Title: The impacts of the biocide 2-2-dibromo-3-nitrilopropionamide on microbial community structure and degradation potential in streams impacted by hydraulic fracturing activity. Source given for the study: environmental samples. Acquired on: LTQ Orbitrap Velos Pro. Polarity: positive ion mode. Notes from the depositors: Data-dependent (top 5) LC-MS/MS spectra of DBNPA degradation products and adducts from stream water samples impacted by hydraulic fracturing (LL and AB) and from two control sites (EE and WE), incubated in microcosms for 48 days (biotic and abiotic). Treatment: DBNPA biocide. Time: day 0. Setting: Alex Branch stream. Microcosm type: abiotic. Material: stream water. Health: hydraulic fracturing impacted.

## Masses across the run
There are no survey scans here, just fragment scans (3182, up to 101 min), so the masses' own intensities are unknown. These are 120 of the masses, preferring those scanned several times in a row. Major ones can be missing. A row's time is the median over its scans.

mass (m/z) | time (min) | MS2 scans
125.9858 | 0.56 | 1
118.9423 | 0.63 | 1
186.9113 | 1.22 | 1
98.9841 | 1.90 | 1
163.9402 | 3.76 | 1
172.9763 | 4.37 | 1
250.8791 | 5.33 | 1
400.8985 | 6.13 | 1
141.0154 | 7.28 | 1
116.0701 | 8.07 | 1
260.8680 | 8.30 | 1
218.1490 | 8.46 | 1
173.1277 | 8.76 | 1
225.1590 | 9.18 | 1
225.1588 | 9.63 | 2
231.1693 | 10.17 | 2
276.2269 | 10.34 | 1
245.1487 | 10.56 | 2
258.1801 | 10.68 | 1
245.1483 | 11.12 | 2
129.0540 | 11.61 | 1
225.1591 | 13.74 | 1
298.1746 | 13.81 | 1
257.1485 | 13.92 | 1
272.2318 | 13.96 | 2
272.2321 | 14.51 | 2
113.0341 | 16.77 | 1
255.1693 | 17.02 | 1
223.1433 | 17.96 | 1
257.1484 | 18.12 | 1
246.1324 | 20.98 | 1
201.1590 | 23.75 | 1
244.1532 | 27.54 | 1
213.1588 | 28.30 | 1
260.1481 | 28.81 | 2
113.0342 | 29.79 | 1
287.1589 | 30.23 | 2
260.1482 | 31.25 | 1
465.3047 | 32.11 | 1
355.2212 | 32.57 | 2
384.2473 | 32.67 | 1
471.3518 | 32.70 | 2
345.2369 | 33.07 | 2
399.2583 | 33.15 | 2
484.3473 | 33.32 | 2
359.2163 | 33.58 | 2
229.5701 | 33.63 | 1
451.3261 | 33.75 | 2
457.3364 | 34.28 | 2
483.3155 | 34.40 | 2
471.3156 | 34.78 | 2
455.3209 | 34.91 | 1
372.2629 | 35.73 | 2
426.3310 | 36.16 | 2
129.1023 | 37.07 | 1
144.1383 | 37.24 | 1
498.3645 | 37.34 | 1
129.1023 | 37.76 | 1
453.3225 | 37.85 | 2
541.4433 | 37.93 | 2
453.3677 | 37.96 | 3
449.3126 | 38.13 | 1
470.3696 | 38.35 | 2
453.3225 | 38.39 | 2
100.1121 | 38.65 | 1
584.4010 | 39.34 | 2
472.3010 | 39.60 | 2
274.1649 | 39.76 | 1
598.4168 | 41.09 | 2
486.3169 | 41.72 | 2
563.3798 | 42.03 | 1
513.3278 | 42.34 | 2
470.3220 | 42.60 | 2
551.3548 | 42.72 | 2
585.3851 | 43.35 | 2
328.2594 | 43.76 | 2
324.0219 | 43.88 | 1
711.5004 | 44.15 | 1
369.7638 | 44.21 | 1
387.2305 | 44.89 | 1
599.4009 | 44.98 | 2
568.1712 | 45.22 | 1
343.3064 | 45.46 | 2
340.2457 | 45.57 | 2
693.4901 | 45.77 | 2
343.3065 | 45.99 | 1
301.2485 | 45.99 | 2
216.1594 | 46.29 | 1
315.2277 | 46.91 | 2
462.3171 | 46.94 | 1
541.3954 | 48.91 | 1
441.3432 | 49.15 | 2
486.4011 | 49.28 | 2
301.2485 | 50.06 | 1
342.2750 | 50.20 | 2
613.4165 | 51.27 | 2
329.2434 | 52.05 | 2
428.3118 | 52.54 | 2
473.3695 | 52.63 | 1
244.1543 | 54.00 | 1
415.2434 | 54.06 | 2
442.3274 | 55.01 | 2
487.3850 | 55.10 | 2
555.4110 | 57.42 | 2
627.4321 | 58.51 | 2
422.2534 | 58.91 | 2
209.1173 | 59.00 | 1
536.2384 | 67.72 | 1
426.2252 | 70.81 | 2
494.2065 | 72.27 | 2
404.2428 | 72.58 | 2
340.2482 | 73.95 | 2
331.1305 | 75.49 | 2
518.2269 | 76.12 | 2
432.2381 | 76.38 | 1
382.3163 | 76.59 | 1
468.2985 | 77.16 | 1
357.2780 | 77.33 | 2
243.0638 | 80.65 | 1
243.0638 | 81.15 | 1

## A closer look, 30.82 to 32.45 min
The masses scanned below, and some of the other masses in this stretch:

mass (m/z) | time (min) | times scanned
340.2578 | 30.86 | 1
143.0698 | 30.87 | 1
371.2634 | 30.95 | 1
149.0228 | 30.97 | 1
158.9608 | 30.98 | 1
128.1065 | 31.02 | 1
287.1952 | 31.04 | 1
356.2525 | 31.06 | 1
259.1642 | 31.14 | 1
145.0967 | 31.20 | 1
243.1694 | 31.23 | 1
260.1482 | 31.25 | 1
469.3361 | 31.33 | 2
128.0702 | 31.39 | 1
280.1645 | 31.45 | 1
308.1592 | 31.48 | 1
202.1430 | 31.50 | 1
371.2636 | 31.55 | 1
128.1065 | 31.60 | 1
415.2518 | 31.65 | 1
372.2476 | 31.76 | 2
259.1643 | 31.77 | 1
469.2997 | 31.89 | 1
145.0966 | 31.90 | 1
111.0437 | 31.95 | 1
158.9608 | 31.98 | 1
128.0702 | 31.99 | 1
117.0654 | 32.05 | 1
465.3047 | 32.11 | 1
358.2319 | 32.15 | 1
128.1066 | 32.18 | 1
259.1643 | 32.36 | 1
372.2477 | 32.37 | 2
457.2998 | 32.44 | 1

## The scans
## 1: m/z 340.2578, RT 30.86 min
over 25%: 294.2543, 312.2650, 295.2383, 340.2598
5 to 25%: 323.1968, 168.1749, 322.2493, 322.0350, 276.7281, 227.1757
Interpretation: Best ion formula, uncertain: C18H34N3O3+.
Assigned peaks: 168.1749 C11H22N+ (C7H12N2O3 lost); 227.1757 C12H23N2O2+ (C6H11NO lost); 294.2543 C17H32N3O+ (CH2O2 lost); 295.2383 C17H31N2O2+ (CH3NO lost); 312.2650 C17H34N3O2+ (CO lost); 322.2493 C18H32N3O2+ (H2O lost); 340.2598 precursor

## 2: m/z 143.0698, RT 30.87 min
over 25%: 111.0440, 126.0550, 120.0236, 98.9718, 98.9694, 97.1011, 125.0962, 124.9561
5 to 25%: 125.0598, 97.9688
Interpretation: Best ion formula, uncertain: C7H11O3+. The call may need more than this one scan. Some main peaks are unassigned, so the spectrum may be mixed.

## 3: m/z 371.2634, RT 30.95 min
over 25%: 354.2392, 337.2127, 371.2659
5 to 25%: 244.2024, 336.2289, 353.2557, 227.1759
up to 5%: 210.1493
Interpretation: [M+H]+ of C18H34N4O4; a weak lead is N'-[6-[(6-amino-6-oxohexanoyl)amino]hexyl]hexanediamide, NC(=O)CCCCC(=O)NCCCCCCNC(=O)CCCCC(N)=O or something close to it.
Assigned peaks: 227.1759 C12H23N2O2+ (C6H12N2O2 lost); 244.2024 C12H26N3O2+ (C6H9NO2 lost); 336.2289 C18H30N3O3+ (H2O + NH3 lost); 353.2557 C18H33N4O3+ (H2O lost); 354.2392 C18H32N3O4+ (NH3 lost); 371.2659 precursor
Candidates for C18H34N4O4 [M+H]+, with the chance of each: N'-[6-[(6-amino-6-oxohexanoyl)amino]hexyl]hexanediamide, NC(=O)CCCCC(=O)NCCCCCCNC(=O)CCCCC(N)=O, p=39%; something else, p=61%

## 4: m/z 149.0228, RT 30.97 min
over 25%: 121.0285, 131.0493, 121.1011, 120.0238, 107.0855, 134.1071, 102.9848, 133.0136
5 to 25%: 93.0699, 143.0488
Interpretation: Best ion formula, uncertain: C8H5O3+. Some main peaks are unassigned, so the spectrum may be mixed.

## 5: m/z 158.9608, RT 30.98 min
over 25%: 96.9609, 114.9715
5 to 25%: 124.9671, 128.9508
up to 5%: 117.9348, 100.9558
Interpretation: Reads as inorganic or metal-containing ion.

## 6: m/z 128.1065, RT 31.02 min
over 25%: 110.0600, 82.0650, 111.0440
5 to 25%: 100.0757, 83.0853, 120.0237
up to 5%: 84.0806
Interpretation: Ion formula C7H14NO+; adduct and structure open. Some main peaks are unassigned, so the spectrum may be mixed.

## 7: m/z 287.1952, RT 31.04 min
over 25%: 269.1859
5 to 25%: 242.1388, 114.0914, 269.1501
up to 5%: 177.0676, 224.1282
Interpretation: [M+H]+ of C14H26N2O4; a weak lead is 6-(6-acetamidohexanoylamino)hexanoic acid, CC(=O)NCCCCCC(=O)NCCCCCC(=O)O or something close to it.
Assigned peaks: 114.0914 C6H12NO+ (C8H15NO3 lost); 242.1388 C12H20NO4+ (C2H7N lost); 269.1859 C14H25N2O3+ (H2O lost)
Candidates for C14H26N2O4 [M+H]+, with the chance of each: 6-(6-acetamidohexanoylamino)hexanoic acid, CC(=O)NCCCCCC(=O)NCCCCCC(=O)O, p=36%; something else, p=64%

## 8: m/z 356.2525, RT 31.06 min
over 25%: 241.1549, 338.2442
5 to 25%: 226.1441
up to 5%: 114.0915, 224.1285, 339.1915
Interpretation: Tentative formulas, best first: C18H34N3O4+ 0.83. Top candidate: [M+H]+ of C18H33N3O4. Assuming C18H34N3O4+: fragments: 338.2442 C18H32N3O3+, 241.1549 C12H21N2O3+, 226.1441 C12H20NO3+. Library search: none.

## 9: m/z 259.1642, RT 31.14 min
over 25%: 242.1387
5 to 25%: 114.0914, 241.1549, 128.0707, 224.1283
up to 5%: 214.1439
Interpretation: Ion C12H23N2O4+, likely [M+H]+ of C12H22N2O4; structure open.
Assigned peaks: 114.0914 C6H12NO+ (C6H11NO3 lost); 128.0707 C6H10NO2+ (C6H13NO2 lost); 224.1283 C12H18NO3+ (H2O + NH3 lost); 241.1549 C12H21N2O3+ (H2O lost); 242.1387 C12H20NO4+ (NH3 lost)
Candidates for C12H22N2O4 [M+H]+, with the chance of each: NC(=O)CCCCC(=O)NCCCCCC(=O)O (in silico), p=12%; something else, p=88%

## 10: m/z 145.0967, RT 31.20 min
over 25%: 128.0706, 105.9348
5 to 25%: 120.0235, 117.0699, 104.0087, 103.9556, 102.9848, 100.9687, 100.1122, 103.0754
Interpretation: Ion C6H13N2O2+, likely [M+H]+ of C6H12N2O2; structure open. Some main peaks are unassigned, so the spectrum may be mixed.

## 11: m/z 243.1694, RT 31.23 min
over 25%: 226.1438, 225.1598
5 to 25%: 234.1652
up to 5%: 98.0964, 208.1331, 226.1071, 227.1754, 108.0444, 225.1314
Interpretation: Ion C12H23N2O3+, likely [M+H]+ of C12H22N2O3; structure open.
Assigned peaks: 98.0964 C6H12N+ (C6H11NO3 lost); 225.1598 C12H21N2O2+ (H2O lost); 226.1438 C12H20NO3+ (NH3 lost)
Candidates for C12H22N2O3 [M+H]+, with the chance of each: NCCCCCCNC(=O)CC=CCC(=O)O (in silico), p=14%; something else, p=86%

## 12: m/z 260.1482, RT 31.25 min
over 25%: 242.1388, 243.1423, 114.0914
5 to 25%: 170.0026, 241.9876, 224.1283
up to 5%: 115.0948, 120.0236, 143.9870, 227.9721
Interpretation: Ion C12H22NO5+, likely [M+H]+ of C12H21NO5; structure open.
Assigned peaks: 114.0914 C6H12NO+ (C6H10O4 lost); 224.1283 C12H18NO3+ (2 H2O lost); 242.1388 C12H20NO4+ (H2O lost)

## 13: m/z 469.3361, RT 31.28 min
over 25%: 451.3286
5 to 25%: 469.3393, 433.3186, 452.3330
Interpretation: Best ion formula, uncertain: C24H45N4O5+.
Assigned peaks: 433.3186 C24H41N4O3+ (2 H2O lost); 451.3286 C24H43N4O4+ (H2O lost); 469.3393 precursor

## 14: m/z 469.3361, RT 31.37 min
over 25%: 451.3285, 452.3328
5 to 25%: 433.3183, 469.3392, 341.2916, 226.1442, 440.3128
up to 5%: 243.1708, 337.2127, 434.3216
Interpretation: Ion C24H45N4O5+, likely [M+H]+ of C24H44N4O5; structure open.
Assigned peaks: 226.1442 C12H20NO3+; 243.1708 C12H23N2O3+; 337.2127 C18H29N2O4+ (C6H16N2O lost); 341.2916 C18H37N4O2+ (C6H8O3 lost); 433.3183 C24H41N4O3+ (2 H2O lost); 440.3128 C23H42N3O5+ (CH3N lost); 451.3285 C24H43N4O4+ (H2O lost); 469.3392 precursor

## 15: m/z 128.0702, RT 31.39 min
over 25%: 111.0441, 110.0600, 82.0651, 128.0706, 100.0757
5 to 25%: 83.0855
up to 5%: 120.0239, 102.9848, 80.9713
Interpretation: Ion formula C6H10NO2+; adduct and structure open.
Assigned peaks: 82.0651 C5H8N+ (CH2O2 lost); 100.0757 C5H10NO+ (CO lost); 110.0600 C6H8NO+ (H2O lost); 111.0441 C6H7O2+ (NH3 lost); 128.0706 precursor

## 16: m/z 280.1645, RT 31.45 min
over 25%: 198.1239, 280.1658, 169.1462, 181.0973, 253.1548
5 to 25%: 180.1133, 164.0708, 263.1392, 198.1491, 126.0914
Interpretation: Ion formula C14H22N3O3+; adduct and structure open.
Assigned peaks: 126.0914 C7H12NO+ (C7H10N2O2 lost); 164.0708 C9H10NO2+ (C5H12N2O lost); 180.1133 C9H14N3O+ (C5H8O2 lost); 181.0973 C9H13N2O2+ (C5H9NO lost); 198.1239 C9H16N3O2+ (C5H6O lost); 198.1491 C11H20NO2+ (C3H2N2O lost); 253.1548 C13H21N2O3+ (HCN lost); 263.1392 C14H19N2O3+ (NH3 lost); 280.1658 precursor

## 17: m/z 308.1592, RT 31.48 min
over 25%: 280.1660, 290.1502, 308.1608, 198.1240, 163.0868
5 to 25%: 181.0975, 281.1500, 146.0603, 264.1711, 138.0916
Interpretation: Ion formula C15H22N3O4+; adduct and structure open.
Assigned peaks: 138.0916 C8H12NO+ (C7H10N2O3 lost); 146.0603 C9H8NO+ (C6H14N2O3 lost); 163.0868 C9H11N2O+ (C6H11NO3 lost); 181.0975 C9H13N2O2+ (C6H9NO2 lost); 198.1240 C9H16N3O2+ (C6H6O2 lost); 264.1711 C14H22N3O2+ (CO2 lost); 280.1660 C14H22N3O3+ (CO lost); 281.1500 C14H21N2O4+ (HCN lost); 290.1502 C15H20N3O3+ (H2O lost); 308.1608 precursor

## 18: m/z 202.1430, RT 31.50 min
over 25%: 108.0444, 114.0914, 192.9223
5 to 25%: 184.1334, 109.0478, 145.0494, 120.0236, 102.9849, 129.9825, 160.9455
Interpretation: Ion formula C10H20NO3+; adduct and structure open.
Assigned peaks: 108.0444 C6H6NO+; 114.0914 C6H12NO+ (C4H8O2 lost); 184.1334 C10H18NO2+ (H2O lost)

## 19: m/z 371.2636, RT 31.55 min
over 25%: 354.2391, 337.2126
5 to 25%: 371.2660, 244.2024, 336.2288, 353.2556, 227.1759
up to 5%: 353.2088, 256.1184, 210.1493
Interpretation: [M+H]+ of C18H34N4O4; a weak lead is N'-[6-[(6-amino-6-oxohexanoyl)amino]hexyl]hexanediamide, NC(=O)CCCCC(=O)NCCCCCCNC(=O)CCCCC(N)=O or something close to it.
Assigned peaks: 227.1759 C12H23N2O2+ (C6H12N2O2 lost); 244.2024 C12H26N3O2+ (C6H9NO2 lost); 336.2288 C18H30N3O3+ (H2O + NH3 lost); 353.2556 C18H33N4O3+ (H2O lost); 354.2391 C18H32N3O4+ (NH3 lost); 371.2660 precursor
Candidates for C18H34N4O4 [M+H]+, with the chance of each: N'-[6-[(6-amino-6-oxohexanoyl)amino]hexyl]hexanediamide, NC(=O)CCCCC(=O)NCCCCCCNC(=O)CCCCC(N)=O, p=39%; something else, p=61%

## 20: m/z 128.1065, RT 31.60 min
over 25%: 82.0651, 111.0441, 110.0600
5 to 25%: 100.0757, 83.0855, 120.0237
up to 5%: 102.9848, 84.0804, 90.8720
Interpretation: Ion formula C7H14NO+; adduct and structure open. Some main peaks are unassigned, so the spectrum may be mixed.

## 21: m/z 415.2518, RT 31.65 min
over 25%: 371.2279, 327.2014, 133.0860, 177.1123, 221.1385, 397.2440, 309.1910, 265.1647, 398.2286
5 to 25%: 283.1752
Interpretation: Likely Nonaethylene glycol, OCCOCCOCCOCCOCCOCCOCCOCCOCCO (C18H38O10, [M+H]+). Likely class: Organooxygen compounds.
Assigned peaks: 133.0860 C6H13O3+; 177.1123 C8H17O4+; 221.1385 C10H21O5+ (C8H18O5 lost); 265.1647 C12H25O6+ (C6H14O4 lost); 283.1752 C12H27O7+ (C6H12O3 lost); 309.1910 C14H29O7+ (C4H10O3 lost); 327.2014 C14H31O8+ (C4H8O2 lost); 371.2279 C16H35O9+ (C2H4O lost); 397.2440 C18H37O9+ (H2O lost)
Candidates for C18H38O10 [M+H]+, with the chance of each: Nonaethylene glycol, OCCOCCOCCOCCOCCOCCOCCOCCOCCO, p=75%; something else, p=25%

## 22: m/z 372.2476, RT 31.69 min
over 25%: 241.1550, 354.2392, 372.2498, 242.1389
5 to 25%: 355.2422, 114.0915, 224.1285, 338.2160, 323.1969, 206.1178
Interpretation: Ion C18H34N3O5+, likely [M+H]+ of C18H33N3O5; structure open.
Assigned peaks: 114.0915 C6H12NO+; 224.1285 C12H18NO3+ (C6H16N2O2 lost); 241.1550 C12H21N2O3+ (C6H13NO2 lost); 242.1389 C12H20NO4+ (C6H14N2O lost); 323.1969 C17H27N2O4+; 354.2392 C18H32N3O4+ (H2O lost); 372.2498 precursor

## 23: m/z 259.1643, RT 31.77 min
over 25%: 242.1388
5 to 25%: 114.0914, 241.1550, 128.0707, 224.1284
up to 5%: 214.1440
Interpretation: Ion C12H23N2O4+, likely [M+H]+ of C12H22N2O4; structure open.
Assigned peaks: 114.0914 C6H12NO+ (C6H11NO3 lost); 128.0707 C6H10NO2+ (C6H13NO2 lost); 224.1284 C12H18NO3+ (H2O + NH3 lost); 241.1550 C12H21N2O3+ (H2O lost); 242.1388 C12H20NO4+ (NH3 lost)
Candidates for C12H22N2O4 [M+H]+, with the chance of each: NC(=O)CCCCC(=O)NCCCCCC(=O)O (in silico), p=12%; something else, p=88%

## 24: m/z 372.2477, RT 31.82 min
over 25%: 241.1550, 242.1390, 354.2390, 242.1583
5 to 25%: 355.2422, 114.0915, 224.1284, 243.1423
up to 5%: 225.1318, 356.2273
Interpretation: Ion C18H34N3O5+, likely [M+H]+ of C18H33N3O5; structure open.
Assigned peaks: 114.0915 C6H12NO+; 224.1284 C12H18NO3+ (C6H16N2O2 lost); 241.1550 C12H21N2O3+ (C6H13NO2 lost); 242.1390 C12H20NO4+ (C6H14N2O lost); 354.2390 C18H32N3O4+ (H2O lost)

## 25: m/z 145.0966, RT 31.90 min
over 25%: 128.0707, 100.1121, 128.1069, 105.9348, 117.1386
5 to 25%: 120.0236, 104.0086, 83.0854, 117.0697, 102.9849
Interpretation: Ion C6H13N2O2+, likely [M+H]+ of C6H12N2O2; structure open. Some main peaks are unassigned, so the spectrum may be mixed.

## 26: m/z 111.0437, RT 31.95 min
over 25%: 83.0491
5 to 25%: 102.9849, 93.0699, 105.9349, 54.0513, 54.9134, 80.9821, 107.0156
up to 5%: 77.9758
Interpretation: Best ion formula, uncertain: C6H7O2+. This ion alone may not settle the call.
Assigned peaks: 83.0491 C5H7O+ (CO lost)

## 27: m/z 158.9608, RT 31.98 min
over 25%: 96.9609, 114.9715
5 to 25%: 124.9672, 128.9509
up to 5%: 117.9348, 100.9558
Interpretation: Reads as inorganic or metal-containing ion.

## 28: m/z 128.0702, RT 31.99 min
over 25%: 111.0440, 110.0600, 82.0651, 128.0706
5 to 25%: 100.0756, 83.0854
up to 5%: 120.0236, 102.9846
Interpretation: Ion formula C6H10NO2+; adduct and structure open.
Assigned peaks: 82.0651 C5H8N+ (CH2O2 lost); 100.0756 C5H10NO+ (CO lost); 110.0600 C6H8NO+ (H2O lost); 111.0440 C6H7O2+ (NH3 lost); 128.0706 precursor

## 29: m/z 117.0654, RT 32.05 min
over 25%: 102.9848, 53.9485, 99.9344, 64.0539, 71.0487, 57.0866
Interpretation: Best ion formula, uncertain: C4H9N2O2+. Some main peaks are unassigned, so the spectrum may be mixed.

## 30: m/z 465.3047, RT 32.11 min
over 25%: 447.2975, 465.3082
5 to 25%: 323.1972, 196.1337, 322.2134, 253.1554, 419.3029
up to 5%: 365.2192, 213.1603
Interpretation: Tentative formulas, best first: C24H41N4O5+ 0.33. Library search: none.

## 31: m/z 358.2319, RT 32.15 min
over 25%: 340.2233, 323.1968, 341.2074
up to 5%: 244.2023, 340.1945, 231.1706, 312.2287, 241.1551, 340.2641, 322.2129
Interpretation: Ion C17H32N3O5+, likely [M+H]+ of C17H31N3O5; structure open.
Assigned peaks: 244.2023 C12H26N3O2+ (C5H6O3 lost); 323.1968 C17H27N2O4+ (H2O + NH3 lost); 340.2233 C17H30N3O4+ (H2O lost); 341.2074 C17H29N2O5+ (NH3 lost)

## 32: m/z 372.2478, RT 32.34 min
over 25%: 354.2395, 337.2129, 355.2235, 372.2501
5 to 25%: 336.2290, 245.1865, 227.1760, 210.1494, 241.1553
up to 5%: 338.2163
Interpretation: Ion C18H34N3O5+, likely [M+H]+ of C18H33N3O5; structure open.
Assigned peaks: 210.1494 C12H20NO2+ (C6H14N2O3 lost); 227.1760 C12H23N2O2+ (C6H11NO3 lost); 241.1553 C12H21N2O3+ (C6H13NO2 lost); 245.1865 C12H25N2O3+ (C6H9NO2 lost); 336.2290 C18H30N3O3+ (2 H2O lost); 337.2129 C18H29N2O4+ (H2O + NH3 lost); 354.2395 C18H32N3O4+ (H2O lost); 355.2235 C18H31N2O5+ (NH3 lost); 372.2501 precursor

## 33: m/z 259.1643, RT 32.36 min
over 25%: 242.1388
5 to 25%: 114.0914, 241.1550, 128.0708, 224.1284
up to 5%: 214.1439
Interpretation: Ion C12H23N2O4+, likely [M+H]+ of C12H22N2O4; structure open.
Assigned peaks: 114.0914 C6H12NO+ (C6H11NO3 lost); 128.0708 C6H10NO2+ (C6H13NO2 lost); 224.1284 C12H18NO3+ (H2O + NH3 lost); 241.1550 C12H21N2O3+ (H2O lost); 242.1388 C12H20NO4+ (NH3 lost)
Candidates for C12H22N2O4 [M+H]+, with the chance of each: NC(=O)CCCCC(=O)NCCCCCC(=O)O (in silico), p=12%; something else, p=88%

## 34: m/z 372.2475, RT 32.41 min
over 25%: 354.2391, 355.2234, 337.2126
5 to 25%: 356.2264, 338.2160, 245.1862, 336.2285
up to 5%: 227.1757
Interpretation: Ion C18H34N3O5+, likely [M+H]+ of C18H33N3O5; structure open.
Assigned peaks: 227.1757 C12H23N2O2+ (C6H11NO3 lost); 245.1862 C12H25N2O3+ (C6H9NO2 lost); 336.2285 C18H30N3O3+ (2 H2O lost); 337.2126 C18H29N2O4+ (H2O + NH3 lost); 354.2391 C18H32N3O4+ (H2O lost); 355.2234 C18H31N2O5+ (NH3 lost)

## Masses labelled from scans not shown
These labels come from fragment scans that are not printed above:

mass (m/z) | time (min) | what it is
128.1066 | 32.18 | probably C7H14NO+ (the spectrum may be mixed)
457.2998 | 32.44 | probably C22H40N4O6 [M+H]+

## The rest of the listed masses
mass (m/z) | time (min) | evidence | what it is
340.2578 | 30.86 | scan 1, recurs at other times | tentatively C18H34N3O3+ (perhaps background, or a peak's tail)
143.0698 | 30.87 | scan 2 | tentatively C7H11O3+ (the spectrum may be mixed)
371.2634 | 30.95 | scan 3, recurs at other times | tentatively N'-[6-[(6-amino-6-oxohexanoyl)amino]hexyl]hexanediamide or an isomer, C18H34N4O4 [M+H]+, usually a lab contaminant (perhaps background, or a peak's tail)
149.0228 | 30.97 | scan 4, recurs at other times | tentatively C8H5O3+ (the spectrum may be mixed) (perhaps background, or a peak's tail)
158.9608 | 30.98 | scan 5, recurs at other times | probably an inorganic or metal-containing ion (perhaps background, or a peak's tail)
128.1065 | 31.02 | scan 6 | probably C7H14NO+ (the spectrum may be mixed)
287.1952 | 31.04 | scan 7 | tentatively 6-(6-acetamidohexanoylamino)hexanoic acid or an isomer, C14H26N2O4 [M+H]+, usually a lab contaminant
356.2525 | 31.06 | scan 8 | unknown
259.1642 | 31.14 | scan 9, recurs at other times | probably C12H22N2O4 [M+H]+ (perhaps background, or a peak's tail)
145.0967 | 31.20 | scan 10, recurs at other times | probably C6H12N2O2 [M+H]+ (the spectrum may be mixed) (perhaps background, or a peak's tail)
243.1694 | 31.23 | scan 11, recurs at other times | probably C12H22N2O3 [M+H]+ (perhaps background, or a peak's tail)
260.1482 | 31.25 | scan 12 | probably C12H21NO5 [M+H]+
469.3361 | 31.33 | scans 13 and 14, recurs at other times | probably C24H44N4O5 [M+H]+ (perhaps background, or a peak's tail)
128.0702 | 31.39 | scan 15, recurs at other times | C6H10NO2+ (perhaps background, or a peak's tail)
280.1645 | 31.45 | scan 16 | C14H22N3O3+
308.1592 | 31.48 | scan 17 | C15H22N3O4+
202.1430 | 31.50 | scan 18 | C10H20NO3+
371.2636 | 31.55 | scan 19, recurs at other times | tentatively N'-[6-[(6-amino-6-oxohexanoyl)amino]hexyl]hexanediamide or an isomer, C18H34N4O4 [M+H]+, usually a lab contaminant (perhaps background, or a peak's tail)
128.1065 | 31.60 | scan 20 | probably C7H14NO+ (the spectrum may be mixed)
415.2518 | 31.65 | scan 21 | likely Nonaethylene glycol, C18H38O10 [M+H]+, usually a lab contaminant
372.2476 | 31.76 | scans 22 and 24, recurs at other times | probably C18H33N3O5 [M+H]+ (perhaps background, or a peak's tail)
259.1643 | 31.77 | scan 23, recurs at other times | probably C12H22N2O4 [M+H]+ (perhaps background, or a peak's tail)
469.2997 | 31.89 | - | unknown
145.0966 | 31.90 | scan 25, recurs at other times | probably C6H12N2O2 [M+H]+ (the spectrum may be mixed) (perhaps background, or a peak's tail)
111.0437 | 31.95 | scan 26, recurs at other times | tentatively C6H7O2+ (perhaps background, or a peak's tail)
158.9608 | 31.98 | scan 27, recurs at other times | probably an inorganic or metal-containing ion (perhaps background, or a peak's tail)
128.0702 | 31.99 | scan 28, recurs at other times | C6H10NO2+ (perhaps background, or a peak's tail)
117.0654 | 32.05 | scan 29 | tentatively C4H9N2O2+ (the spectrum may be mixed)
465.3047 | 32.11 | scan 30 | unknown
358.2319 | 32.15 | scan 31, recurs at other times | probably C17H31N3O5 [M+H]+ (perhaps background, or a peak's tail)
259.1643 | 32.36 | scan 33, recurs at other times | probably C12H22N2O4 [M+H]+ (perhaps background, or a peak's tail)
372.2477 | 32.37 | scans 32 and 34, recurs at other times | probably C18H33N3O5 [M+H]+ (perhaps background, or a peak's tail)